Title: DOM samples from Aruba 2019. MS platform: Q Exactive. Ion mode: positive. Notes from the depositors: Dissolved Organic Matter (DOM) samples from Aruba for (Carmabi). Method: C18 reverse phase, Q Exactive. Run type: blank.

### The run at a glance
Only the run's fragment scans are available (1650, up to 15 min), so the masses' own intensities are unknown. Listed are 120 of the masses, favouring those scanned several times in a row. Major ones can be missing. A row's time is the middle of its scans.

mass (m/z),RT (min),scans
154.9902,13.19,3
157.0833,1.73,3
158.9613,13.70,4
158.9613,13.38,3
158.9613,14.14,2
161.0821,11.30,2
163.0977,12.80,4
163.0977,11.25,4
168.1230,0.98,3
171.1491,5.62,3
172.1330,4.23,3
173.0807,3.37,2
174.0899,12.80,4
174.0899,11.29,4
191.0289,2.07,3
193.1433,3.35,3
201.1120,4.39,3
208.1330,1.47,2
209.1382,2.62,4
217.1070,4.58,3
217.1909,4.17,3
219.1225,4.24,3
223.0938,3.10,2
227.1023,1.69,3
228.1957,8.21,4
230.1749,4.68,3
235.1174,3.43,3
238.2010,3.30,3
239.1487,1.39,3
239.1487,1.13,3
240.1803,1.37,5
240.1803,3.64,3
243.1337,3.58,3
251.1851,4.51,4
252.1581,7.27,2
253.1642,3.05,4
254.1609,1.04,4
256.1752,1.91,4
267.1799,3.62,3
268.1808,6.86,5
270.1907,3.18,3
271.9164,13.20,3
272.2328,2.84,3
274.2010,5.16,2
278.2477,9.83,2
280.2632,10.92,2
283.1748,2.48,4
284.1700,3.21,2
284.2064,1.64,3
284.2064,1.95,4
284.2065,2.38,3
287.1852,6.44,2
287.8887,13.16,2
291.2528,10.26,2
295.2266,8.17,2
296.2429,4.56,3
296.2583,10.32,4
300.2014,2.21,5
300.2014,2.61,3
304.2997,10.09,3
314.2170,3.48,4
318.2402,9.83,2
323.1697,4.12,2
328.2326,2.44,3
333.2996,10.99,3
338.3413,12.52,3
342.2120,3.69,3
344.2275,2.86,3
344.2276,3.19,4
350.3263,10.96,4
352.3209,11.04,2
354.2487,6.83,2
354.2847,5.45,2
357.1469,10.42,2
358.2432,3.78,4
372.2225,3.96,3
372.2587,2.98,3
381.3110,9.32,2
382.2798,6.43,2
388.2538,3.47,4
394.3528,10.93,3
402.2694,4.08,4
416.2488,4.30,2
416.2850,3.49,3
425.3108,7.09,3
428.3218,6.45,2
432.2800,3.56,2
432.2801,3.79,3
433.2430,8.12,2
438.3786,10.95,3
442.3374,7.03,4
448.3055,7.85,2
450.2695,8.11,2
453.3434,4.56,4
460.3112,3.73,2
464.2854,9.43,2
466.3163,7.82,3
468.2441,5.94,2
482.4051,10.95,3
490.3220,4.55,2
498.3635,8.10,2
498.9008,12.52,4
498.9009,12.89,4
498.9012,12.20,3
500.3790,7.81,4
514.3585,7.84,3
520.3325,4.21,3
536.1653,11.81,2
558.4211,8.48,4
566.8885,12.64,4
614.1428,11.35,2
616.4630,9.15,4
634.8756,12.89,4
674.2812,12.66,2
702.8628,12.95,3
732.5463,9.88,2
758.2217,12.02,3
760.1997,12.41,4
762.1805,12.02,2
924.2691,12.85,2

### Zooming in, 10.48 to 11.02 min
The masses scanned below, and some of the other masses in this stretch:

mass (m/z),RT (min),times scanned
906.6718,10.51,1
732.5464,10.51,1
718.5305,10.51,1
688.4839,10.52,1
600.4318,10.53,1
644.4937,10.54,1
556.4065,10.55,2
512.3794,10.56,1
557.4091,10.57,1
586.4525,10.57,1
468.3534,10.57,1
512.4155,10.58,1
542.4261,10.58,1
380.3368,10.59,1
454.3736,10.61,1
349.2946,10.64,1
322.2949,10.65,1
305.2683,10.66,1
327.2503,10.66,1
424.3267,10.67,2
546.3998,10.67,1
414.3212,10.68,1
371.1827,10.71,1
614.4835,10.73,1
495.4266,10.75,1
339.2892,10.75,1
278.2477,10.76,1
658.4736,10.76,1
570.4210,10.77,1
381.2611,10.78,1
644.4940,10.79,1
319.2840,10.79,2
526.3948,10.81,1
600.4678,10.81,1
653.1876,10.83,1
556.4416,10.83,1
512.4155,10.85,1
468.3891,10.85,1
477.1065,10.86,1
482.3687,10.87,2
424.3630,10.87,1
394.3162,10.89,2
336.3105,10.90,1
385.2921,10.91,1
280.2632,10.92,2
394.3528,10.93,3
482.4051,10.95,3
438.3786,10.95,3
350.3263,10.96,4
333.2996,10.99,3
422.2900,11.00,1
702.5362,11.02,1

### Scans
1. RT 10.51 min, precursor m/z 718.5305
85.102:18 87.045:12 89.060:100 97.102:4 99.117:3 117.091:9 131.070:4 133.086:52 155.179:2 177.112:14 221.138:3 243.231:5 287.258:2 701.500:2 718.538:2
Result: Ion C35H76NO13+, likely [M+NH4]+ of C35H72O13; structure open. Estimated probability 0.97.
Peak formulas, by exact mass:
  85.102 = C6H13+
  87.045 = C4H7O2+
  89.060 = C4H9O2+
  97.102 = C7H13+
  117.091 = C6H13O2+
  133.086 = C6H13O3+
  177.112 = C8H17O4+
  243.231 = C15H31O2+
  718.538 = C35H76NO13+ precursor
Chance of each structure for C35H72O13 [M+NH4]+:
  CCCCCCCCCCCOCCOCCOCCOCCOCCOCCOCCOCCOCCOCCOCCOCCO, p=48%
  other, p=52%

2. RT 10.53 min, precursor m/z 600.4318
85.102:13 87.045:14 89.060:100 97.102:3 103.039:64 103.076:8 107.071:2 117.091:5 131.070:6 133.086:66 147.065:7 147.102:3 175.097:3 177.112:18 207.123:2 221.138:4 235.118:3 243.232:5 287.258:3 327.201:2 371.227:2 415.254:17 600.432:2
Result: Ion C29H62NO11+, likely [M+NH4]+ of C29H58O11; structure open. Estimated probability 0.96.
Peak formulas, by exact mass:
  85.102 = C6H13+
  87.045 = C4H7O2+
  89.060 = C4H9O2+
  103.039 = C4H7O3+
  103.076 = C5H11O2+
  117.091 = C6H13O2+
  131.070 = C6H11O3+
  133.086 = C6H13O3+
  147.065 = C6H11O4+
  177.112 = C8H17O4+
  243.232 = C15H31O2+
  415.254 = C18H39O10+ (loss of C11H23NO)
  600.432 = C29H62NO11+ precursor
Chance of each structure for C29H58O11 [M+NH4]+:
  CCCCCCCCCCCOCCOCCOCCOCCOCCOCCOCCOCCOCC(=O)O (in silico), p=15%
  CCCCCCCCCCC(=O)OCCOCCOCCOCCOCCOCCOCCOCCOCCO (in silico), p=4%
  other, p=81%

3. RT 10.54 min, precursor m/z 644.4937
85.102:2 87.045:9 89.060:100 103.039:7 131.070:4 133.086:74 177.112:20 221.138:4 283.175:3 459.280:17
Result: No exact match. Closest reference: Polidocanol, CCCCCCCCCCCCOCCOCCOCCOCCOCCOCCOCCOCCOCCO ([M+NH4]+ 600.4681), shifted by +44.0262 (+C2H4O). So [M+NH4]+ of C32H66O11. The link is tentative.
Peak formulas, by exact mass:
  85.102 = C6H13+
  87.045 = C4H7O2+
  89.060 = C4H9O2+
  131.070 = C6H11O3+
  133.086 = C6H13O3+
  177.112 = C8H17O4+
  221.138 = C10H21O5+
  283.175 = C12H27O7+
  459.280 = C20H43O11+ (loss of C12H27N)

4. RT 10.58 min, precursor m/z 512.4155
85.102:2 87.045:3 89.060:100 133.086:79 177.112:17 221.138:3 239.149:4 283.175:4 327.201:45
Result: Ion C26H58NO8+, likely [M+NH4]+ of C26H54O8; structure open. Estimated probability 0.96.
Peak formulas, by exact mass:
  89.060 = C4H9O2+
  133.086 = C6H13O3+
  177.112 = C8H17O4+
  239.149 = C10H23O6+
  283.175 = C12H27O7+
  327.201 = C14H31O8+ (loss of C12H27N)

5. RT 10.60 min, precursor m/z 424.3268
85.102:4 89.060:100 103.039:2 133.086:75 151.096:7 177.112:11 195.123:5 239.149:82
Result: Ion C21H46NO7+, likely [M+NH4]+ of C21H42O7; structure open. Estimated probability 0.98.
Peak formulas, by exact mass:
  89.060 = C4H9O2+
  133.086 = C6H13O3+
  151.096 = C6H15O4+
  177.112 = C8H17O4+
  195.123 = C8H19O5+
  239.149 = C10H23O6+ (loss of C11H23NO)

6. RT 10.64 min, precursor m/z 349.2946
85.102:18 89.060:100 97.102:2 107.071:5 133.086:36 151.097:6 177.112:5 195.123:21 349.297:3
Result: Ion formula C19H41O5+; adduct and structure open. Estimated probability 1.00.
Peak formulas, by exact mass:
  85.102 = C6H13+
  107.071 = C4H11O3+
  151.097 = C6H15O4+ (loss of C13H26O)
  195.123 = C8H19O5+ (loss of C11H22)
  349.297 = C19H41O5+ precursor

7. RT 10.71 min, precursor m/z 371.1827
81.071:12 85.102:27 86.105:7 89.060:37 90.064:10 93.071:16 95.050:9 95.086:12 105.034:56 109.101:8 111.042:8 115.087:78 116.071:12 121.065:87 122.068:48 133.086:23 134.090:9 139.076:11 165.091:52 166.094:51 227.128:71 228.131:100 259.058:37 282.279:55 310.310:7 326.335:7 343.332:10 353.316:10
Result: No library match. No formula scored well. Low-mass fragments fit 139.076 C8H11O2+, 133.086 C6H13O3+, 121.065 C8H9O+, 116.071 C5H10NO2+, 115.087 C5H11N2O+, 109.101 C8H13+, 95.086 C7H11+, 95.050 C6H7O+, 93.071 C7H9+, 89.060 C4H9O2+, 85.102 C6H13+. Commonly read as 133.086 (polyethylene glycol unit), 89.060 (polyethylene glycol unit), though other structures fit.

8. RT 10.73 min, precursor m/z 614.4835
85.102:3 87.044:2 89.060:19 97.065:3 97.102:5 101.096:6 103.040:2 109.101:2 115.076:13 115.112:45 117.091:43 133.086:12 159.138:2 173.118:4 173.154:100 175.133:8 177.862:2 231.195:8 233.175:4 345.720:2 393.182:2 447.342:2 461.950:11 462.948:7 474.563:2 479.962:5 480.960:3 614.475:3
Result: Ion C31H68NO10+, likely [M+NH4]+ of C31H64O10; structure open. Estimated probability 0.95. Class: Organooxygen compounds.
Peak formulas, by exact mass:
  89.060 = C4H9O2+
  97.102 = C7H13+
  101.096 = C6H13O+
  115.076 = C6H11O2+
  115.112 = C7H15O+
  117.091 = C6H13O2+
  133.086 = C6H13O3+
  173.118 = C9H17O3+
  173.154 = C10H21O2+
  175.133 = C9H19O3+
  231.195 = C13H27O3+
Chance of each structure for C31H64O10 [M+NH4]+:
  CCCCOCC(C)OCC(C)OCC(C)OCC(C)OCC(C)OCC(C)OCC(C)OCC(C)OCC(C)O, p=43%
  CCCCOC(C)COC(C)COC(C)COC(C)COC(C)COC(C)COC(C)COC(C)COC(C)CO, p=14%
  other, p=43%

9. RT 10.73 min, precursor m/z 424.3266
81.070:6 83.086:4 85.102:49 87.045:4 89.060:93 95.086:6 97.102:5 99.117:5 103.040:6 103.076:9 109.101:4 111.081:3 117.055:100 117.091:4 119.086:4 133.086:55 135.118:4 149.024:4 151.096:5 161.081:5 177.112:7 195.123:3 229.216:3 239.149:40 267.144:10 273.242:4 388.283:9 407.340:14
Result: Ion C21H46NO7+, likely [M+NH4]+ of C21H42O7; structure open. Estimated probability 0.94.
Peak formulas, by exact mass:
  81.070 = C6H9+
  83.086 = C6H11+
  85.102 = C6H13+
  87.045 = C4H7O2+
  89.060 = C4H9O2+
  95.086 = C7H11+
  97.102 = C7H13+
  99.117 = C7H15+
  103.040 = C4H7O3+
  103.076 = C5H11O2+
  109.101 = C8H13+
  117.055 = C5H9O3+
  117.091 = C6H13O2+
  133.086 = C6H13O3+
  135.118 = C10H15+
  151.096 = C6H15O4+
  161.081 = C7H13O4+
  177.112 = C8H17O4+
  239.149 = C10H23O6+ (loss of C11H23NO)
  267.144 = C11H23O7+ (loss of C10H23N)
  273.242 = C16H33O3+ (loss of C5H13NO4)

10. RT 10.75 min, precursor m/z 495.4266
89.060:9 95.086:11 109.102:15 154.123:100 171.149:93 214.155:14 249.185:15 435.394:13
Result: Best ion formula, uncertain: C28H55N4O3+. Estimated probability 0.68.
Peak formulas, by exact mass:
  95.086 = C7H11+
  109.102 = C8H13+
  154.123 = C9H16NO+
  171.149 = C9H19N2O+
  214.155 = C10H20N3O2+
  249.185 = C16H25O2+
  435.394 = C27H51N2O2+ (loss of CH4N2O)

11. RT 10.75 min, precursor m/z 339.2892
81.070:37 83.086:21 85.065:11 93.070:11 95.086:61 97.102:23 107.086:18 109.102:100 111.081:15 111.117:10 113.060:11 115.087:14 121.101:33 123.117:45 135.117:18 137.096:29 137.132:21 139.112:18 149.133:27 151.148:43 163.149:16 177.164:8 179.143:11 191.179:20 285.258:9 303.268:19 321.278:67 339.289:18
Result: Ion formula C21H39O3+; adduct and structure open. Estimated probability 0.99.
Peak formulas, by exact mass:
  81.070 = C6H9+
  83.086 = C6H11+
  85.065 = C5H9O+
  93.070 = C7H9+
  95.086 = C7H11+
  97.102 = C7H13+
  107.086 = C8H11+
  109.102 = C8H13+
  111.081 = C7H11O+
  111.117 = C8H15+
  113.060 = C6H9O2+
  121.101 = C9H13+
  123.117 = C9H15+
  135.117 = C10H15+
  137.096 = C9H13O+
  137.132 = C10H17+
  139.112 = C9H15O+
  149.133 = C11H17+ (loss of C10H22O3)
  151.148 = C11H19+ (loss of C10H20O3)
  163.149 = C12H19+ (loss of C9H20O3)
  177.164 = C13H21+ (loss of C8H18O3)
  179.143 = C12H19O+ (loss of C9H20O2)
  191.179 = C14H23+ (loss of C7H16O3)
  285.258 = C21H33+ (loss of 3 H2O)
  303.268 = C21H35O+ (loss of 2 H2O)
  339.289 = C21H39O3+ precursor

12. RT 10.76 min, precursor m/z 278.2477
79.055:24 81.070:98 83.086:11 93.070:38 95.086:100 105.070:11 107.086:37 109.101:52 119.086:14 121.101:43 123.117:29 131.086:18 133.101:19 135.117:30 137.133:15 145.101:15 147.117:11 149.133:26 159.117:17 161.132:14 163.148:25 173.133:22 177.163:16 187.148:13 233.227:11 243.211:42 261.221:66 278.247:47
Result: Ion formula C18H32NO+; adduct and structure open. Estimated probability 0.96.
Peak formulas, by exact mass:
  79.055 = C6H7+ (loss of C12H25NO)
  81.070 = C6H9+ (loss of C12H23NO)
  83.086 = C6H11+ (loss of C12H21NO)
  93.070 = C7H9+ (loss of C11H23NO)
  95.086 = C7H11+ (loss of C11H21NO)
  105.070 = C8H9+ (loss of C10H23NO)
  107.086 = C8H11+ (loss of C10H21NO)
  109.101 = C8H13+ (loss of C10H19NO)
  119.086 = C9H11+ (loss of C9H21NO)
  121.101 = C9H13+ (loss of C9H19NO)
  123.117 = C9H15+ (loss of C9H17NO)
  131.086 = C10H11+
  133.101 = C10H13+ (loss of C8H19NO)
  135.117 = C10H15+ (loss of C8H17NO)
  137.133 = C10H17+ (loss of C8H15NO)
  145.101 = C11H13+
  147.117 = C11H15+ (loss of C7H17NO)
  149.133 = C11H17+ (loss of C7H15NO)
  161.132 = C12H17+ (loss of C6H15NO)
  163.148 = C12H19+ (loss of C6H13NO)
  177.163 = C13H21+ (loss of C5H11NO)
  233.227 = C17H29+ (loss of CH3NO)
  243.211 = C18H27+ (loss of H2O + NH3)
  261.221 = C18H29O+ (loss of NH3)
  278.247 = C18H32NO+ precursor

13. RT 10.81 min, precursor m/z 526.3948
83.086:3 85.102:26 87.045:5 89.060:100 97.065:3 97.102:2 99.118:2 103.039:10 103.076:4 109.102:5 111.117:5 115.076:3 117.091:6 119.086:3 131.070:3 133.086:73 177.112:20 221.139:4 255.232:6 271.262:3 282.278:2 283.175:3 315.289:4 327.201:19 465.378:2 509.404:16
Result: Ion C26H56NO9+, likely [M+NH4]+ of C26H52O9; structure open. Estimated probability 0.94.
Peak formulas, by exact mass:
  85.102 = C6H13+
  87.045 = C4H7O2+
  89.060 = C4H9O2+
  103.039 = C4H7O3+
  109.102 = C8H13+
  111.117 = C8H15+
  117.091 = C6H13O2+
  133.086 = C6H13O3+
  177.112 = C8H17O4+
  255.232 = C16H31O2+
  315.289 = C19H39O3+
  327.201 = C14H31O8+ (loss of C12H25NO)
Chance of each structure for C26H52O9 [M+NH4]+:
  CCCCCCCCCCCCOCCOCCOCCOCCOCCOCCOCC(=O)O, p=18%
  other, p=82%

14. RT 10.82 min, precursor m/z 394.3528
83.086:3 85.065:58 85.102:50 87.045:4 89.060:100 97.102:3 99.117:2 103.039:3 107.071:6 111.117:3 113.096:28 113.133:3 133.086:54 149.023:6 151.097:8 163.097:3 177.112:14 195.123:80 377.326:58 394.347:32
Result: Ion C21H48NO5+, likely [M+NH4]+ of C21H44O5; structure open. Estimated probability 0.97.
Peak formulas, by exact mass:
  85.065 = C5H9O+
  85.102 = C6H13+
  87.045 = C4H7O2+
  107.071 = C4H11O3+
  113.096 = C7H13O+
  151.097 = C6H15O4+
  195.123 = C8H19O5+ (loss of C13H29N)
  377.326 = C21H45O5+ (loss of NH3)
Chance of each structure for C21H44O5 [M+NH4]+:
  2-[2-[2-(2-tridecoxyethoxy)ethoxy]ethoxy]ethanol, CCCCCCCCCCCCCOCCOCCOCCOCCO, p=39%
  2-[2-[2-[2-(11-methyldodecoxy)ethoxy]ethoxy]ethoxy]ethanol, CC(C)CCCCCCCCCCOCCOCCOCCOCCO, p=11%
  CCCCCCCCCC(C)CCOCCOCCOCCOCCO (in silico), p=3%
  other, p=47%

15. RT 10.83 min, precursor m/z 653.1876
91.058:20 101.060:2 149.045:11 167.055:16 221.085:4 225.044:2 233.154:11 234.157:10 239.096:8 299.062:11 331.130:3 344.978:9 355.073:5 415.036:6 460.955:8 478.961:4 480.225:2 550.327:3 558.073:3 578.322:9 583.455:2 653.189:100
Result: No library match. No formula scored well. Low-mass fragments fit 149.045 C5H9O5+, 101.060 C5H9O2+.

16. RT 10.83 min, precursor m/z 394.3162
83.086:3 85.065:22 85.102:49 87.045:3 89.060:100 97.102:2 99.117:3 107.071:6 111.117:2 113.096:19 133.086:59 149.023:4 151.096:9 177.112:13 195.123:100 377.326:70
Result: Ion C20H44NO6+, likely [M+NH4]+ of C20H40O6; structure open. Estimated probability 0.96.
Peak formulas, by exact mass:
  85.065 = C5H9O+
  85.102 = C6H13+
  89.060 = C4H9O2+
  107.071 = C4H11O3+
  113.096 = C7H13O+
  133.086 = C6H13O3+
  151.096 = C6H15O4+
  177.112 = C8H17O4+
  195.123 = C8H19O5+ (loss of C12H25NO)

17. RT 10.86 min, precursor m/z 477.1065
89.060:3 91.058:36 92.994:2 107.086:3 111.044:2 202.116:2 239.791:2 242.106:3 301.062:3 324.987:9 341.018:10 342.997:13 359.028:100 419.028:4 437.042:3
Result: Reads as siloxane background ion. Estimated probability 0.95.

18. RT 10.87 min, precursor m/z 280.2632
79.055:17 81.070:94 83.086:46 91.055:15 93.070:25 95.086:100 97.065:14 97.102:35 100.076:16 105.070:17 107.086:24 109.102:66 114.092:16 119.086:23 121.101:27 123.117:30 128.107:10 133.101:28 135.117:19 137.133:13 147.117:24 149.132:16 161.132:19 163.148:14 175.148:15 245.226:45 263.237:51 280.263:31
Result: Ion formula C18H34NO+; adduct and structure open. Estimated probability 0.99. Class: Fatty Acyls.
Peak formulas, by exact mass:
  79.055 = C6H7+
  81.070 = C6H9+ (loss of C12H25NO)
  83.086 = C6H11+ (loss of C12H23NO)
  91.055 = C7H7+
  93.070 = C7H9+ (loss of C11H25NO)
  95.086 = C7H11+ (loss of C11H23NO)
  97.065 = C6H9O+ (loss of C12H25N)
  97.102 = C7H13+ (loss of C11H21NO)
  100.076 = C5H10NO+ (loss of C13H24)
  105.070 = C8H9+
  107.086 = C8H11+ (loss of C10H23NO)
  109.102 = C8H13+ (loss of C10H21NO)
  114.092 = C6H12NO+ (loss of C12H22)
  119.086 = C9H11+
  121.101 = C9H13+ (loss of C9H21NO)
  123.117 = C9H15+ (loss of C9H19NO)
  128.107 = C7H14NO+ (loss of C11H20)
  133.101 = C10H13+
  135.117 = C10H15+ (loss of C8H19NO)
  137.133 = C10H17+ (loss of C8H17NO)
  147.117 = C11H15+
  149.132 = C11H17+ (loss of C7H17NO)
  163.148 = C12H19+ (loss of C6H15NO)
  245.226 = C18H29+ (loss of H2O + NH3)
  263.237 = C18H31O+ (loss of NH3)
  280.263 = C18H34NO+ precursor

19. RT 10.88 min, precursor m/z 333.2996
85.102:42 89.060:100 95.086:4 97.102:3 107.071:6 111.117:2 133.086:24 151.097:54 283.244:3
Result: Ion formula C19H41O4+; adduct and structure open. Estimated probability 1.00.
Peak formulas, by exact mass:
  85.102 = C6H13+
  107.071 = C4H11O3+
  151.097 = C6H15O4+ (loss of C13H26)

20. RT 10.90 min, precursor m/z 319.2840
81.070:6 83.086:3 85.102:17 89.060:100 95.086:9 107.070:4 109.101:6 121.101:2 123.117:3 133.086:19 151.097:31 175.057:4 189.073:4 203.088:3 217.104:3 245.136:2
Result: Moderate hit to Triethylene Glycol Monododecyl Ether, CCCCCCCCCCCCOCCOCCOCCO; C18H38O4 as [M+H]+. The formula is firmer than the structure. Branching and double-bond position are not determined by this spectrum.
Peak formulas, by exact mass:
  85.102 = C6H13+
  107.070 = C4H11O3+
  151.097 = C6H15O4+ (loss of C12H24)

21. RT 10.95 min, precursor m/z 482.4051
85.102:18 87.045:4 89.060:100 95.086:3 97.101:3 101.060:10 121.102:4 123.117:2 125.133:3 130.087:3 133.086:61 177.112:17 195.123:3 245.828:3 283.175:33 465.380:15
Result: Ion C25H56NO7+, likely [M+NH4]+ of C25H52O7; structure open. Estimated probability 0.97.
Peak formulas, by exact mass:
  85.102 = C6H13+
  101.060 = C5H9O2+
  283.175 = C12H27O7+ (loss of C13H29N)
  465.380 = C25H53O7+ (loss of NH3)

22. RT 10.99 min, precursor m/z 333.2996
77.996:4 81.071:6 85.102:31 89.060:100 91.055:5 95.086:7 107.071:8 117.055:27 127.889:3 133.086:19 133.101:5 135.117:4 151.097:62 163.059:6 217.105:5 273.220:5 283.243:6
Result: Ion C19H41O4+, likely [M+H]+ of C19H40O4; structure open. Estimated probability 0.97. Class: Organooxygen compounds.
Peak formulas, by exact mass:
  81.071 = C6H9+
  85.102 = C6H13+
  91.055 = C7H7+
  95.086 = C7H11+
  107.071 = C4H11O3+
  117.055 = C5H9O3+
  133.101 = C10H13+
  135.117 = C10H15+
  151.097 = C6H15O4+ (loss of C13H26)
Chance of each structure for C19H40O4 [M+H]+:
  2-[2-(2-tridecoxyethoxy)ethoxy]ethanol, CCCCCCCCCCCCCOCCOCCOCCO, p=47%
  other, p=53%

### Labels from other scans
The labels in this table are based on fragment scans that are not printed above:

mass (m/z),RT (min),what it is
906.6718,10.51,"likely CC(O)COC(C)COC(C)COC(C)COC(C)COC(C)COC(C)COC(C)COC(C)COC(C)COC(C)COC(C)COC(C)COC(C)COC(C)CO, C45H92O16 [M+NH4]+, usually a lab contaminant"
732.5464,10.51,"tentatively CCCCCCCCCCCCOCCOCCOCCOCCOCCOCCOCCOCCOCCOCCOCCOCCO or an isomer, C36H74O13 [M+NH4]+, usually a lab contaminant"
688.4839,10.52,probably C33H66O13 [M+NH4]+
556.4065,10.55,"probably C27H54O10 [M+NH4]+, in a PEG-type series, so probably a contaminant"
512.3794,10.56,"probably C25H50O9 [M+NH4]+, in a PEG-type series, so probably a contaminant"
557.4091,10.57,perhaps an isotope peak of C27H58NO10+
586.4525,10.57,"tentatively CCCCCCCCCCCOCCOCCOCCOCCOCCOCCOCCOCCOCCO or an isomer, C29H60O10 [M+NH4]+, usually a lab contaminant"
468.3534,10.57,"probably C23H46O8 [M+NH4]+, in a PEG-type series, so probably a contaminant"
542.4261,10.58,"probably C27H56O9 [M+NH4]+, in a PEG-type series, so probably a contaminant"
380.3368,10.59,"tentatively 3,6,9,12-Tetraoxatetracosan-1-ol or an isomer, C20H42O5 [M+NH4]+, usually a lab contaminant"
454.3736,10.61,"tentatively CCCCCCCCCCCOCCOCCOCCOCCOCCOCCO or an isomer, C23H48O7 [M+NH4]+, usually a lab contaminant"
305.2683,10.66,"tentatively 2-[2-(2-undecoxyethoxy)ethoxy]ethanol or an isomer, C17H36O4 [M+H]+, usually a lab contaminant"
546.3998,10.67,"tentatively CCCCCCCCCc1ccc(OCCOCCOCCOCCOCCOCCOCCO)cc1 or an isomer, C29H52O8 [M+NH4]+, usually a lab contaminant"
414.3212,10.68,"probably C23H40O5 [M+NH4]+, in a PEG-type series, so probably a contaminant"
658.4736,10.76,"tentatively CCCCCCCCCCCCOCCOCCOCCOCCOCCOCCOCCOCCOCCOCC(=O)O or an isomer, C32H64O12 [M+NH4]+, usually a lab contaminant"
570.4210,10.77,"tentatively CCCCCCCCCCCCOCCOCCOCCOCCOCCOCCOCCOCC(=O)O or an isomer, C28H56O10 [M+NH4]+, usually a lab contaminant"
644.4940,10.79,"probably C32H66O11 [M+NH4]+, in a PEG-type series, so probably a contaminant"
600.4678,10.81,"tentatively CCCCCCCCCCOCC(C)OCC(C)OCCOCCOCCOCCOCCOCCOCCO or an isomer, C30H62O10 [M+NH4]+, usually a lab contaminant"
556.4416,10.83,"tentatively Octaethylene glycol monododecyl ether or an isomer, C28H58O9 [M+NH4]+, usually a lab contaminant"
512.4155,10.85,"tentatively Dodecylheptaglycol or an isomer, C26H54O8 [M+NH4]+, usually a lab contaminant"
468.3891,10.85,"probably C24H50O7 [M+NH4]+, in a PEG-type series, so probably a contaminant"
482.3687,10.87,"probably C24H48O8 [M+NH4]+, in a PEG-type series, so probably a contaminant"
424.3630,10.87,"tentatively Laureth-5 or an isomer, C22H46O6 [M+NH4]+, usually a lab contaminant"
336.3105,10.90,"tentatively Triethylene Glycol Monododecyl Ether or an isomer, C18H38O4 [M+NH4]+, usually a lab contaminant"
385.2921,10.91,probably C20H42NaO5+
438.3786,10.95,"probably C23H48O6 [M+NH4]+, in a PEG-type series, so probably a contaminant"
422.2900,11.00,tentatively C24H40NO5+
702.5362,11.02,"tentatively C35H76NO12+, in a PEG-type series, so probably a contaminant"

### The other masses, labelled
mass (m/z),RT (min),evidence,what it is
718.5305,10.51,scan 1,probably C35H72O13 [M+NH4]+
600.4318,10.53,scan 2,"probably C29H58O11 [M+NH4]+, in a PEG-type series, so probably a contaminant"
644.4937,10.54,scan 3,"probably C32H66O11 [M+NH4]+, in a PEG-type series, so probably a contaminant"
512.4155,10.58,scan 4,"probably C26H54O8 [M+NH4]+, in a PEG-type series, so probably a contaminant"
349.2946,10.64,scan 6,C19H41O5+
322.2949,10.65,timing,"probably [M+NH4]+ of the molecule that gives 305.2683 (tentatively 2-[2-(2-undecoxyethoxy)ethoxy]ethanol or an isomer), usually a lab contaminant"
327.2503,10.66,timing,"probably [M+Na]+ of the molecule that gives 305.2683 (tentatively 2-[2-(2-undecoxyethoxy)ethoxy]ethanol or an isomer), usually a lab contaminant"
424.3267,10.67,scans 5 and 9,"probably C21H42O7 [M+NH4]+, in a PEG-type series, so probably a contaminant"
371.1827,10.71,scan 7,unlabelled
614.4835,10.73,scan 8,"probably C31H64O10 [M+NH4]+, in a PEG-type series, so probably a contaminant"
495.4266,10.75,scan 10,tentatively C28H55N4O3+
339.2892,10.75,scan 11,C21H39O3+
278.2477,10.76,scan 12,C18H32NO+
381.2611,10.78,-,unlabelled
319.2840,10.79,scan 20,"tentatively Triethylene Glycol Monododecyl Ether or an isomer, C18H38O4 [M+H]+, usually a lab contaminant"
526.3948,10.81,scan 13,"probably C26H52O9 [M+NH4]+, in a PEG-type series, so probably a contaminant"
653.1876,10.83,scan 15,unlabelled
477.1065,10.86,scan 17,probably a siloxane background ion
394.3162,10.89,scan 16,"probably C20H40O6 [M+NH4]+, in a PEG-type series, so probably a contaminant"
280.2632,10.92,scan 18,C18H34NO+
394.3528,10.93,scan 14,"probably C21H44O5 [M+NH4]+, in a PEG-type series, so probably a contaminant"
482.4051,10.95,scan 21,"probably C25H52O7 [M+NH4]+, in a PEG-type series, so probably a contaminant"
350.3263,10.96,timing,probably [M+NH4]+ of the molecule that gives 333.2996 (C19H40O4)
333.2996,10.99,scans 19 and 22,probably C19H40O4 [M+H]+

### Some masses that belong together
- At 10.66 min, 3 masses probably come from one molecule, tentatively 2-[2-(2-undecoxyethoxy)ethoxy]ethanol or an isomer (C17H36O4), usually a lab contaminant: 305.2683 [M+H]+, 327.2503 [M+Na]+ and 322.2949 [M+NH4]+.
- At 10.99 min, 2 masses probably come from one molecule, C19H40O4: 333.2996 [M+H]+ and 350.3263 [M+NH4]+.